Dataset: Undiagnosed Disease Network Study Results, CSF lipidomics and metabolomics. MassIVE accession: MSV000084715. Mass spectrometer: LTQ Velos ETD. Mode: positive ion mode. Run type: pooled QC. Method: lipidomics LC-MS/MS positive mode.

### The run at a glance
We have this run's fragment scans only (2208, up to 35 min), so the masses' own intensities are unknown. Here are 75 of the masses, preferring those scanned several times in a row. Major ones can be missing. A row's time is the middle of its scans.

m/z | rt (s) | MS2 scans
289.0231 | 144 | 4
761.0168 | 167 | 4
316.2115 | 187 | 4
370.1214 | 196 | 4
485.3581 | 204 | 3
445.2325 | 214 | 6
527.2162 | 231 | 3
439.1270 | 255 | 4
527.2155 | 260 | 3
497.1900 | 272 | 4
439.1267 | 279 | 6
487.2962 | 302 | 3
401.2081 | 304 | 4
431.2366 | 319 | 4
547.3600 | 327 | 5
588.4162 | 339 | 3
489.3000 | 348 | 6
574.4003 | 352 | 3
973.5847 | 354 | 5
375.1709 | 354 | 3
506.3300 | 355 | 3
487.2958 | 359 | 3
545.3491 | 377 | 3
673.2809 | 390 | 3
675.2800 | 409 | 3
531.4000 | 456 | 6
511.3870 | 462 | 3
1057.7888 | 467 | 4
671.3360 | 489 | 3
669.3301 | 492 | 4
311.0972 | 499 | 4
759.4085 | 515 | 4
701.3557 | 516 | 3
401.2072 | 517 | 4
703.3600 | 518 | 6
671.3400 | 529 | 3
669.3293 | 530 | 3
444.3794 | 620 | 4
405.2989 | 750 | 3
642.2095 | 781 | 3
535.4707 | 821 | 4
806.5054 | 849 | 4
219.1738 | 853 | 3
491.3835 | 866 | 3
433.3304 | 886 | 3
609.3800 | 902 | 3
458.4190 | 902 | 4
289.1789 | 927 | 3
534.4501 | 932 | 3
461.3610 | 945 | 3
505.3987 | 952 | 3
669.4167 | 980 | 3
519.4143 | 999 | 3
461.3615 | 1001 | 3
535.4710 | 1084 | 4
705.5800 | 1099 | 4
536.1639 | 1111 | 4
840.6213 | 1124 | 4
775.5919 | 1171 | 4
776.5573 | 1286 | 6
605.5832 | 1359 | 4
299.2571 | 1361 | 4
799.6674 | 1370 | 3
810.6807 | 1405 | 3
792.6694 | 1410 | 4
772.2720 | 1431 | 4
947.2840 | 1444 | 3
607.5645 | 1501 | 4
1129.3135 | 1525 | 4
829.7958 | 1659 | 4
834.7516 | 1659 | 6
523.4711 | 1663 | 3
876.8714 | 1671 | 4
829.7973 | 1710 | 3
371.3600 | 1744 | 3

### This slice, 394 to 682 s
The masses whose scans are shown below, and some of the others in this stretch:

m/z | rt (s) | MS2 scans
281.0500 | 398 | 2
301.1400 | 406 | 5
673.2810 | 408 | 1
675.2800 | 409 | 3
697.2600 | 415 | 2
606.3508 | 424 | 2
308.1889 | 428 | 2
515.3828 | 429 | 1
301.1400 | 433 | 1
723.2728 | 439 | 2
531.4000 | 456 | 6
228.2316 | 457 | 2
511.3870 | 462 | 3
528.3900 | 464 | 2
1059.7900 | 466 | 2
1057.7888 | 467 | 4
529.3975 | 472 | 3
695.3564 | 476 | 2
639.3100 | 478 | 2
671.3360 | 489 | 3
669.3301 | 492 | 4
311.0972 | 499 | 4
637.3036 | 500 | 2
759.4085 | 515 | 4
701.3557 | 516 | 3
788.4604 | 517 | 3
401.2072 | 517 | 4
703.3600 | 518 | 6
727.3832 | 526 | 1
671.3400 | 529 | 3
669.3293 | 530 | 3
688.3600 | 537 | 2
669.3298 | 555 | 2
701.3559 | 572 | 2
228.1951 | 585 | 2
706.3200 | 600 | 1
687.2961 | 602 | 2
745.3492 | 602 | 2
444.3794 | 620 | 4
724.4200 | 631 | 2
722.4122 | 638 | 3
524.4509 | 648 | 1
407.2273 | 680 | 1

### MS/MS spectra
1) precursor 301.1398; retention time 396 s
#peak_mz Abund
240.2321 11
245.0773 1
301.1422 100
Ion formula probably C16H22NaO4+. Another ion of the same compound would help confirm this.

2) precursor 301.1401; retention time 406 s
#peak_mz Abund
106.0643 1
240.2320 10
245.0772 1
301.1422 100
Ion formula probably C16H22NaO4+.

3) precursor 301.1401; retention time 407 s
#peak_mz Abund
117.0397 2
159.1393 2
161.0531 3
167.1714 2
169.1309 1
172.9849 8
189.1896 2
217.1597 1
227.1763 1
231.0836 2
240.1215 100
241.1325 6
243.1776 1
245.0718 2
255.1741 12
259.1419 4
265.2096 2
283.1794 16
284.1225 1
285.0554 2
Composition C16H22NaO4+; not identified further. Another ion of the same compound would help confirm this.

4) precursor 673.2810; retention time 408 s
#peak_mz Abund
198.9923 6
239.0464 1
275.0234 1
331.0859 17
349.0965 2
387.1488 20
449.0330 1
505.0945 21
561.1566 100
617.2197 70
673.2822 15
Mass differences fit C4H8 to 617.2197. Ranked ion formulas (unconfirmed): C33H46NaO13+ 0.55. The first would be C33H46O13 as [M+Na]+. If C33H46NaO13+: assigned product ions: 617.2197 C29H38NaO13+, 561.1566 C25H30NaO13+, 505.0945 C21H22NaO13+, 387.1488 C14H27O12+, 331.0859 C10H19O12+. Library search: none.

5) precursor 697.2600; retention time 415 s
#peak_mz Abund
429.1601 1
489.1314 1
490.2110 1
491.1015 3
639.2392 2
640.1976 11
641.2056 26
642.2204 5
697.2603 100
No formula scored well. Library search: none.

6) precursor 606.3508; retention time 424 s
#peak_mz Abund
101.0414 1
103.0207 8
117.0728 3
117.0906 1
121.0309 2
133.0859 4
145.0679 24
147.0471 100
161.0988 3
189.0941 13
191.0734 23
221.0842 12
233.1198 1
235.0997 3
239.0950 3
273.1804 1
Ranked ion formulas (unconfirmed): C26H56NO12S+ 0.12. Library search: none.

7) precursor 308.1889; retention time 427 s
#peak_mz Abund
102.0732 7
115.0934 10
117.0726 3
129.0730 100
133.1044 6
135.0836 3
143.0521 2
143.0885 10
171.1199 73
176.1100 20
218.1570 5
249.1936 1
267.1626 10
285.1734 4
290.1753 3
Ranked ion formulas (unconfirmed): C14H30NO4S+ 0.75. The first would be C14H29NO4S as [M+H]+. If C14H30NO4S+: peaks explained: 267.1626 C12H27O4S+, 218.1570 C11H24NOS+, 176.1100 C8H18NOS+, 171.1199 C10H19S+, 143.0885 C8H15S+, 133.1044 C7H17S+, 129.0730 C7H13S+. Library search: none.

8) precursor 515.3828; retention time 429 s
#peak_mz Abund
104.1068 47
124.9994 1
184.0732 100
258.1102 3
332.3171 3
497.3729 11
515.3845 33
Mass differences fit H2O to 497.3729. By mass alone: 104.1068 C5H14NO+. Commonly read as 104.1068 (choline), though other structures fit. No formula scored well. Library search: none.

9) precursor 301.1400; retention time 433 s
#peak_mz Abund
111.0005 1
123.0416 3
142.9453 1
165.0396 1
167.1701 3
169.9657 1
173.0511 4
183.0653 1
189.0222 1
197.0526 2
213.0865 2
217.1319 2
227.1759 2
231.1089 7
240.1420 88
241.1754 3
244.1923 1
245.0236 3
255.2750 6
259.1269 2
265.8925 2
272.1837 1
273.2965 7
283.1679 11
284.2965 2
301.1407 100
Ion formula probably C16H22NaO4+. Another ion of the same compound would help confirm this.

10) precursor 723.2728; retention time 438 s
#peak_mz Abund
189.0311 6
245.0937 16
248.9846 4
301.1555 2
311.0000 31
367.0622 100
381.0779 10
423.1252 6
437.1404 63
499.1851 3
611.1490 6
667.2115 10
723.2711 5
Precursor ion composition C30H48N2O16P+; no structure assigned.
Peak assignments:
m/z 723.2711 precursor
m/z 667.2115 C26H40N2O16P+ (loss of C4H8)
m/z 611.1490 C22H32N2O16P+
m/z 245.0937 C11H18O4P+
m/z 189.0311 C7H10O4P+

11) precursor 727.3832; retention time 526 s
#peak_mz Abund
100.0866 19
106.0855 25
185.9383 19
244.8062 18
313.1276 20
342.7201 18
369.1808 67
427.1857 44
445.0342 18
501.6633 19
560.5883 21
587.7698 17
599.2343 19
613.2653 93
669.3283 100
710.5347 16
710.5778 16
By mass alone: 106.0855 C4H12NO2+, 100.0866 C4H10N3+. No formula scored well. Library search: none.

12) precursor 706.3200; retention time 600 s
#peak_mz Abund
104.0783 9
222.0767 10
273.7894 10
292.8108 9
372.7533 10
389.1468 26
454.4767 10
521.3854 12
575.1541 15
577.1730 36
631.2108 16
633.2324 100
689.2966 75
Mass differences fit NH3 to 689.2966. Ranked ion formulas (unconfirmed): C29H57NO14PS+ 0.10. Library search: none.

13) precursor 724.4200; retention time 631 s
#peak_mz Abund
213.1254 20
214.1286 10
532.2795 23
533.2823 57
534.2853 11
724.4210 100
Ion formula probably C42H57N3NaO6+. The selected precursor is its M+2 isotope peak.

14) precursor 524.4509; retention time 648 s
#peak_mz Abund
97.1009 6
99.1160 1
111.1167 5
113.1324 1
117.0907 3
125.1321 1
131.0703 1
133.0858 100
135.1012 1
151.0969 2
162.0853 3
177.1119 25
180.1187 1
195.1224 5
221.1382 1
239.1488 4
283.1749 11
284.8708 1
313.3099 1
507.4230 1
Ion C28H62NO7+, likely [M+NH4]+ of C28H58O7; structure open. Estimated probability 0.98. Class: Organooxygen compounds.
Possible structures for C28H58O7 [M+NH4]+ (probability):
CCCCCCCCCCCCCCCCOCCOCCOCCOCCOCCOCCO 0.47
not listed 0.53
Peak assignments:
m/z 283.1749 C12H27O7+
m/z 239.1488 C10H23O6+
m/z 195.1224 C8H19O5+
m/z 111.1167 C8H15+
m/z 97.1009 C7H13+

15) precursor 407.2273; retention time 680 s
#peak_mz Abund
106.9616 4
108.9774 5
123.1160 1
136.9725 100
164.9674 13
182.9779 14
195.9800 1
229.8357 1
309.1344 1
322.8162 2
Ion C20H39O4S2+, likely [M+H]+ of C20H38O4S2; structure open. Estimated probability 0.97.
Possible structures for C20H38O4S2 [M+H]+ (probability):
CCCCC(CC)COC(=O)CSSCC(=O)OCC(CC)CCCC 0.08
CC(C)CCCCCOC(=O)CSSCC(=O)OCCCCCC(C)C 0.05
CCCCCCCCCCCCCCCCOC(=O)CSSCC(=O)O (in silico) 0.04
CC(C)CCC(C)COC(=O)CSSCC(=O)OCC(C)CCC(C)C 0.03
CCCCC(CCC)OC(=O)CSSCC(=O)OC(CCC)CCCC 0.03
not listed 0.77
Peak assignments:
m/z 182.9779 C4H7O4S2+
m/z 164.9674 C4H5O3S2+
m/z 136.9725 C3H5O2S2+
m/z 108.9774 C2H5OS2+
m/z 106.9616 C2H3OS2+

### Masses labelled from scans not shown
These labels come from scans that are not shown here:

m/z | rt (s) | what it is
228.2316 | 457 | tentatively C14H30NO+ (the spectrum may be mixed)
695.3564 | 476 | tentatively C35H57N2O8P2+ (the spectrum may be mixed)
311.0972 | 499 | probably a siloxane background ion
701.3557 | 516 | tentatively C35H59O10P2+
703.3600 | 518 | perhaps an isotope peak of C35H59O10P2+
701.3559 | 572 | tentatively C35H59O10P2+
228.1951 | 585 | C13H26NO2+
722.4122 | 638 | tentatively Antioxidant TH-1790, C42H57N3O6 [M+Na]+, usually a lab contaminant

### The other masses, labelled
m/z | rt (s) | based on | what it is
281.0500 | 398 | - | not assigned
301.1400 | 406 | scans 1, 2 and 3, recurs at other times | tentatively C16H22NaO4+ (perhaps background, or a peak's tail)
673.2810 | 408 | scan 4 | not assigned
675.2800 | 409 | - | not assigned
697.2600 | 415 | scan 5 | not assigned
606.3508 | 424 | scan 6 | not assigned
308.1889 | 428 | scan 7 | not assigned
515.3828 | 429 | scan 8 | not assigned
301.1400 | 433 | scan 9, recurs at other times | tentatively C16H22NaO4+ (perhaps background, or a peak's tail)
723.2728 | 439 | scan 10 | C30H48N2O16P+
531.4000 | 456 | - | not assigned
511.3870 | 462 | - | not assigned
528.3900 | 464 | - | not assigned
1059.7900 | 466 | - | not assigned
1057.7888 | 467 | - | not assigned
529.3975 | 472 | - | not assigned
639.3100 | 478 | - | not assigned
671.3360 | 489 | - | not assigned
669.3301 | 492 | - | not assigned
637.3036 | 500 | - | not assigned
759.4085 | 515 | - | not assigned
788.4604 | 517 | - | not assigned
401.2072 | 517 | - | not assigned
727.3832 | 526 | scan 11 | not assigned
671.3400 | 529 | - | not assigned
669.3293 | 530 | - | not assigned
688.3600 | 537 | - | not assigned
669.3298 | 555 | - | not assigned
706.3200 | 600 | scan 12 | not assigned
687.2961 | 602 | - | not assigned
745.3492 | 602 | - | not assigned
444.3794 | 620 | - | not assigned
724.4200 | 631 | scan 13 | perhaps an isotope peak of C42H57N3NaO6+
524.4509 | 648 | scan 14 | probably C28H58O7 [M+NH4]+
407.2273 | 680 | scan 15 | probably C20H38O4S2 [M+H]+